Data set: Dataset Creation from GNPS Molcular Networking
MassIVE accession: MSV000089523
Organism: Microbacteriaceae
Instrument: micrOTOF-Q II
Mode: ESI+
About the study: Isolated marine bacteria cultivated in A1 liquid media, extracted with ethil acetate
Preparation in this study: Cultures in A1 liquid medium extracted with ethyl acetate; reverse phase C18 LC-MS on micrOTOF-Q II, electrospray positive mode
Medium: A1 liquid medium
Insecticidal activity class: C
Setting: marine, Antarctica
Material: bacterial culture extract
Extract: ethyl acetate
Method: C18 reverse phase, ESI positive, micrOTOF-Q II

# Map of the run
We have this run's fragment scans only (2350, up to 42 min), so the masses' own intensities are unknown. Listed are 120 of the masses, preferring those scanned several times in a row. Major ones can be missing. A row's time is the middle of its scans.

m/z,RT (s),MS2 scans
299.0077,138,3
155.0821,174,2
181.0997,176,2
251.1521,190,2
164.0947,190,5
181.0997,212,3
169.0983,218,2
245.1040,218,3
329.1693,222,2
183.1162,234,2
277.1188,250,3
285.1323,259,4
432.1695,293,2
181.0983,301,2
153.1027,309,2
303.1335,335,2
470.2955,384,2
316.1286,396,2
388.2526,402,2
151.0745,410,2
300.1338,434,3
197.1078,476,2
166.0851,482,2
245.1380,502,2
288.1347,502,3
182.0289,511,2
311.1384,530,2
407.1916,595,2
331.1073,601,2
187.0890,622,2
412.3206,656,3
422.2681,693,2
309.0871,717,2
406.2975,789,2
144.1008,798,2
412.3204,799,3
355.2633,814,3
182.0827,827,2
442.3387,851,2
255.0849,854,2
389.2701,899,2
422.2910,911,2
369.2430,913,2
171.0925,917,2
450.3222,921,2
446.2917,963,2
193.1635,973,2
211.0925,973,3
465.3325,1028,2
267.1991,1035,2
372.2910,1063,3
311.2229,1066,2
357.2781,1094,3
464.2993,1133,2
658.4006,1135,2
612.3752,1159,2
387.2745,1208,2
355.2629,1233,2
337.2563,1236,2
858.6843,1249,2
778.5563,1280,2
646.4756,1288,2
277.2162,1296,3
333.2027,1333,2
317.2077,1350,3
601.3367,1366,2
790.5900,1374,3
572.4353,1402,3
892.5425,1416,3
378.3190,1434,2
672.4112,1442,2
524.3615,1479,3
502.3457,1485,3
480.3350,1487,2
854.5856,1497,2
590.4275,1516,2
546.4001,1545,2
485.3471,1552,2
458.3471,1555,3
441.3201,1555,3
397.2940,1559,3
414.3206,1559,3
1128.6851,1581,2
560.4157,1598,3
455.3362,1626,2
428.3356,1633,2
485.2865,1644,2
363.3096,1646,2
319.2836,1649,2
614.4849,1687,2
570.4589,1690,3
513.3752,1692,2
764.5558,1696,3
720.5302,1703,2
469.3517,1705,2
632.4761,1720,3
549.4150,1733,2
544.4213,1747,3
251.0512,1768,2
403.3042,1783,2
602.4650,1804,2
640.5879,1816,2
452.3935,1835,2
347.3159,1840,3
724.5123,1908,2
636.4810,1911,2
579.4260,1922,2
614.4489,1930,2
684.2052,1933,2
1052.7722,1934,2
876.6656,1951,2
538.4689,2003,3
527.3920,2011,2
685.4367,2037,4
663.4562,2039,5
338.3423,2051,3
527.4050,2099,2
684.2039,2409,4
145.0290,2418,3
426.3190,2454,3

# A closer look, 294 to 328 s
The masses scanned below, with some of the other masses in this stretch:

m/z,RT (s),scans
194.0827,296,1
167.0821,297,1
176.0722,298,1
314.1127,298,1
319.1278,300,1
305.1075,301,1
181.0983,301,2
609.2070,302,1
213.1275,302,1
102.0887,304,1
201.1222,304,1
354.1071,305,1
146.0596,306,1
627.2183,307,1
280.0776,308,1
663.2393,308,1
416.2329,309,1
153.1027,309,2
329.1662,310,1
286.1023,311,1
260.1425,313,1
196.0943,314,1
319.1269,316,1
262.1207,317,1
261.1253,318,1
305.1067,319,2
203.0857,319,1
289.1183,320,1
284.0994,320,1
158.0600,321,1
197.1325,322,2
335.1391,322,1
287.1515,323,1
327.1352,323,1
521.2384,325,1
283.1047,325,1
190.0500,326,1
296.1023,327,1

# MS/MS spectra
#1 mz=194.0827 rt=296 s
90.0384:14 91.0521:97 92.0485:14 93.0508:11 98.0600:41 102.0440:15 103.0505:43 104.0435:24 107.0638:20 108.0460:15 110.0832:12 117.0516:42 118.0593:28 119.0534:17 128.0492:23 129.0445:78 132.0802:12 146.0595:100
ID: Small ions: 132.0802 C9H10N+, 129.0445 C8H5N2+, 128.0492 C9H6N+, 98.0600 C5H8NO+. No formula scored well. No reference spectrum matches.

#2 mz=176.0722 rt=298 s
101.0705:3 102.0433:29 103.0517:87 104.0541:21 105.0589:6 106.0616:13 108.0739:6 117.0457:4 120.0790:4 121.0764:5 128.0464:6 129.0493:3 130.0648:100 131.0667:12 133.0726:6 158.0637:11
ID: Mass differences fit CH2O2 to 130.0648. Small ions: 130.0648 C9H8N+. No formula scored well. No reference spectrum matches.

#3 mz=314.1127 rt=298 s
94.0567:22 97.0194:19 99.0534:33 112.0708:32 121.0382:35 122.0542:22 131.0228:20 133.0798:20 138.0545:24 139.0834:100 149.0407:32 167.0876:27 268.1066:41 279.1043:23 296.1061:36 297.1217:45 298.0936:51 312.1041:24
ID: Mass differences fit CH2O2 to 268.1066. Small ions: 138.0545 C7H8NO2+. No formula scored well. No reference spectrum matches.

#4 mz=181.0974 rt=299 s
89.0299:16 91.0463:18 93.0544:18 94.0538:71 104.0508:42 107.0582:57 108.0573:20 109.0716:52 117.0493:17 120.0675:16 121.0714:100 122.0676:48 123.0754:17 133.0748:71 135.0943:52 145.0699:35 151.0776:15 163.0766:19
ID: Composition C9H13N2O2+; not identified further. Some main peaks are unassigned, so the spectrum may be mixed.

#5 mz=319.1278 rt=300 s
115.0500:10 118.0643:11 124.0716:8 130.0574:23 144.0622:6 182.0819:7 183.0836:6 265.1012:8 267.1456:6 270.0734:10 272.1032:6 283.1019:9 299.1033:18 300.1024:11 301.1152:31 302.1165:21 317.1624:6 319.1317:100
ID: Mass differences fit H2O to 301.1152. Small ions: 118.0643 C8H8N+, 115.0500 C4H7N2O2+. No formula scored well. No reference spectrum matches.

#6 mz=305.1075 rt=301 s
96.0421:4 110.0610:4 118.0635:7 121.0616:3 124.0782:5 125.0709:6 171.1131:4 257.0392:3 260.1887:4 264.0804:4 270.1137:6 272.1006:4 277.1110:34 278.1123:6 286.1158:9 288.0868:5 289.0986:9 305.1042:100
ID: Mass differences fit CO to 277.1110. Small ions: 125.0709 C6H9N2O+. No formula scored well. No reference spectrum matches.

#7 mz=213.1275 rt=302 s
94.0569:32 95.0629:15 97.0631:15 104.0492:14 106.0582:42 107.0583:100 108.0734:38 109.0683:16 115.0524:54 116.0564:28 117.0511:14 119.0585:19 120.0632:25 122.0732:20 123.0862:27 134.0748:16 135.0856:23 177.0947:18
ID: No formula scored well. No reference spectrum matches.

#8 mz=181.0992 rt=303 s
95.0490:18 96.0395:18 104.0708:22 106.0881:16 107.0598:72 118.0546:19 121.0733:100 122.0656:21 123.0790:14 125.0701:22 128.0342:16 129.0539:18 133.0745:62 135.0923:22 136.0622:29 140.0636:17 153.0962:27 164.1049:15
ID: Mass differences fit CH2O2 to 135.0923. Small ions: 104.0708 C4H10NO2+. No formula scored well. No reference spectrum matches.

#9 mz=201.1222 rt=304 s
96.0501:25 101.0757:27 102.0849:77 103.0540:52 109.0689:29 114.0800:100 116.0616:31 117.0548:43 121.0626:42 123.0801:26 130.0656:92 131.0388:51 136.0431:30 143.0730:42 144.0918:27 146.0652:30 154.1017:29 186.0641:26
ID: Small ions: 123.0801 C8H11O+, 117.0548 C5H9O3+. No formula scored well. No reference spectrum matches.

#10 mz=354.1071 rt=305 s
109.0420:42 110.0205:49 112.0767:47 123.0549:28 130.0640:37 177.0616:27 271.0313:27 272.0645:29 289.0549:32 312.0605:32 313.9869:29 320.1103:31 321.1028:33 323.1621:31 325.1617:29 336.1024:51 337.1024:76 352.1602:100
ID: Small ions: 130.0640 C9H8N+, 123.0549 C6H7N2O+. No formula scored well. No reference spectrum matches.

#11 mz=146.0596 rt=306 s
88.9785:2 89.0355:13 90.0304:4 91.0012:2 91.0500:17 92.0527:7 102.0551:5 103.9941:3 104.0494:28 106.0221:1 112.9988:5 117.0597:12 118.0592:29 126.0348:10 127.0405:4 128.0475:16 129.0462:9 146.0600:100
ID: Composition C9H8NO+; not identified further. This scan alone may not settle the call.

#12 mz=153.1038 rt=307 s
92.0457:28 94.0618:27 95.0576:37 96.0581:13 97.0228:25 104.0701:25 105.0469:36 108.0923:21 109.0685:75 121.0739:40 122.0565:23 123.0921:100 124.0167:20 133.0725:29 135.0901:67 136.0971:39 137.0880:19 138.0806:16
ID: Mass differences fit CH2O to 123.0921. No formula scored well. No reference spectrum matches.

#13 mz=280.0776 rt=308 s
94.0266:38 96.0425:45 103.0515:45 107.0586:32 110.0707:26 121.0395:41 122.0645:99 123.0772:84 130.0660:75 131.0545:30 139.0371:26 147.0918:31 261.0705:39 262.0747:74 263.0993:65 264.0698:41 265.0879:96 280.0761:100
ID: No formula scored well. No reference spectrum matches.

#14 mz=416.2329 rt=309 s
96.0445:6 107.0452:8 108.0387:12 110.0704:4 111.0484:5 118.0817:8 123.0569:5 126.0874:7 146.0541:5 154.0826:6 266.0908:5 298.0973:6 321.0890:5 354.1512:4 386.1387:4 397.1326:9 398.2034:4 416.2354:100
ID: Small ions: 110.0704 C5H8N3+, 96.0445 C5H6NO+. No formula scored well. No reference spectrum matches.

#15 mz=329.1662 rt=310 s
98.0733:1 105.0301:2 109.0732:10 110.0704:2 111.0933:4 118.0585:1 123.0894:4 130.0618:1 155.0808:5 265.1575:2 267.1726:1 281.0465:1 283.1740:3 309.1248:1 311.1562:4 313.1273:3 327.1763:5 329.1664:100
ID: Small ions: 110.0704 C5H8N3+. No formula scored well. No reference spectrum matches.

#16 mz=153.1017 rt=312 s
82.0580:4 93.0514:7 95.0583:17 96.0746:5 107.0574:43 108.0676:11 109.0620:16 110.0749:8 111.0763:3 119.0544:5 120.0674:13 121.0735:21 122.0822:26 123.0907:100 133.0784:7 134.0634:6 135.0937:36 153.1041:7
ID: Composition C8H13N2O+; not identified further. This scan alone may not settle the call.

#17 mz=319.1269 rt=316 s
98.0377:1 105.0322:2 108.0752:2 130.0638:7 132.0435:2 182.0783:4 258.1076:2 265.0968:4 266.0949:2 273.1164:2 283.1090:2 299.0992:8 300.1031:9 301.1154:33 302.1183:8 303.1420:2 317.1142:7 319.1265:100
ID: Tentative composition C14H20N2NaO5+.
Peaks: m/z 319.1265 precursor; m/z 301.1154 C14H18N2NaO4+ loss of H2O; m/z 258.1076 C13H17NNaO3+ loss of CH3NO2; m/z 182.0783 C7H13NNaO3+; m/z 132.0435 C8H6NO+; m/z 130.0638 C9H8N+; m/z 105.0322 C7H5O+

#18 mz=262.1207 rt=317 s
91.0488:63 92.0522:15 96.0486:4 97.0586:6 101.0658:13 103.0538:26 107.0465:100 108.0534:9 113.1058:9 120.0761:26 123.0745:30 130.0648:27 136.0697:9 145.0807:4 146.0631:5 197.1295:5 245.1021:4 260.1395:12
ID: Small ions: 130.0648 C9H8N+, 103.0538 C8H7+. No formula scored well. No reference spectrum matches.

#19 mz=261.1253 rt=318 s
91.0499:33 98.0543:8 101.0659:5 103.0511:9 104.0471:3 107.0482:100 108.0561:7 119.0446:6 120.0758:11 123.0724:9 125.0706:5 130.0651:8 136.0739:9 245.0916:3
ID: [M+H]+ of C14H16N2O3; probably cyclo(tyrosyl-prolyl), O=C1NC(Cc2ccc(O)cc2)C(=O)N2CCCC12 or a near isomer.
Peaks: m/z 130.0651 C9H8N+; m/z 125.0706 C6H9N2O+; m/z 119.0446 C3H7N2O3+; m/z 107.0482 C7H7O+; m/z 91.0499 C2H7N2O2+

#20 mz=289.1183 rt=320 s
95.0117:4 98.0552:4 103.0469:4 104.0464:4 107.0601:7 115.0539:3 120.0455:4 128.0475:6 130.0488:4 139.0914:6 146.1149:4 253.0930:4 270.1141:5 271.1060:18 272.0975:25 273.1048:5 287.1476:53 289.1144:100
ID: Mass differences fit H2O to 271.1060. Small ions: 130.0488 C5H8NO3+, 115.0539 C9H7+, 107.0601 C6H7N2+, 95.0117 C5H3O2+. No formula scored well. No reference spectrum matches.

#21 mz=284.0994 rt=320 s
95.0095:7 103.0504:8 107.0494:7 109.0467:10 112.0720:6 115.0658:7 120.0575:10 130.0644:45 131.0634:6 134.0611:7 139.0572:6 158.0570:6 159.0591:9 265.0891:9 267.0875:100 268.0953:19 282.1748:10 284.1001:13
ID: Small ions: 130.0644 C9H8N+, 107.0494 C7H7O+. No formula scored well. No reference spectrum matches.

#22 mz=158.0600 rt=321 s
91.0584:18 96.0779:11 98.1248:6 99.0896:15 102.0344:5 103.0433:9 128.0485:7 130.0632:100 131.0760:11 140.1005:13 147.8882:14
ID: Mass differences fit CO to 130.0632. Small ions: 128.0485 C9H6N+. No formula scored well. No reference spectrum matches.

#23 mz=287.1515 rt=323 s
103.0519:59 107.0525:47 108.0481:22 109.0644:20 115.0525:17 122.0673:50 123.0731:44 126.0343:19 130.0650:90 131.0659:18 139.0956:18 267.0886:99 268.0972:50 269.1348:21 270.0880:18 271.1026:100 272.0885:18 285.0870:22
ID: Small ions: 130.0650 C9H8N+, 109.0644 C7H9O+. No formula scored well. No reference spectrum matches.

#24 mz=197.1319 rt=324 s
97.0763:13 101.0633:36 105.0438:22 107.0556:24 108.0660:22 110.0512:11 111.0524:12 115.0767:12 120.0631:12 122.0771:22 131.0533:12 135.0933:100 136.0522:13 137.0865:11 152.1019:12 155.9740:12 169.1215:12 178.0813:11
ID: No formula scored well. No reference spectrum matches.

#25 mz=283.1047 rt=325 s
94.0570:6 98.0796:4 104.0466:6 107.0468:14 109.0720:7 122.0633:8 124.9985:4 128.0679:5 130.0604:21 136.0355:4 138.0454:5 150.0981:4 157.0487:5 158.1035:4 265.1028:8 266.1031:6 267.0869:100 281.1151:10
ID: Tentative composition C14H16N2NaO3+. Another ion of the same compound would help confirm this.

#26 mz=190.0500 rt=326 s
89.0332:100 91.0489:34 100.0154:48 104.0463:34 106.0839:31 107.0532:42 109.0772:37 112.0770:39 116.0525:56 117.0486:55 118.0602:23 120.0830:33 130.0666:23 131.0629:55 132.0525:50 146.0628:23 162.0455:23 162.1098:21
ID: Tentative composition C10H8NO3+. Some main peaks are unassigned, so the spectrum may be mixed.

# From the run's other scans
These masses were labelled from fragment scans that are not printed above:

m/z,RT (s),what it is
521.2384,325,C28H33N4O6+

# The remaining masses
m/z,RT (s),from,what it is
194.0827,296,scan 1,unassigned
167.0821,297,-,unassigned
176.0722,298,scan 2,unassigned
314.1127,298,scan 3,unassigned
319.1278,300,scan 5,unassigned
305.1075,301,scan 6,unassigned
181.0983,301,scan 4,probably C9H13N2O2+ (the spectrum may be mixed)
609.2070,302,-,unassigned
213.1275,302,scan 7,unassigned
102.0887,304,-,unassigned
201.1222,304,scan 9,unassigned
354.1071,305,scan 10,unassigned
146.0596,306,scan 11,probably C9H8NO+
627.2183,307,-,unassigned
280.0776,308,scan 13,unassigned
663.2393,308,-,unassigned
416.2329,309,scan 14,unassigned
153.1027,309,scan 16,probably C8H13N2O+
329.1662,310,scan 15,unassigned
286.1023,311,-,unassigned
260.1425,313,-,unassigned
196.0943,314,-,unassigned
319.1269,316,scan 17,tentatively C14H20N2NaO5+
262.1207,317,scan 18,unassigned
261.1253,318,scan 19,"likely cyclo(tyrosyl-prolyl) or an isomer, C14H16N2O3 [M+H]+"
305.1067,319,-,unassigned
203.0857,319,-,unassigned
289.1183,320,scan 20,unassigned
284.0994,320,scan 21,unassigned
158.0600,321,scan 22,unassigned
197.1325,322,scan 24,unassigned
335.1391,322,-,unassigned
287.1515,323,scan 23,unassigned
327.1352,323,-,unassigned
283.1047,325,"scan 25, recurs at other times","tentatively C14H16N2NaO3+ (perhaps background, or a peak's tail)"
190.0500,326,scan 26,tentatively C10H8NO3+ (the spectrum may be mixed)
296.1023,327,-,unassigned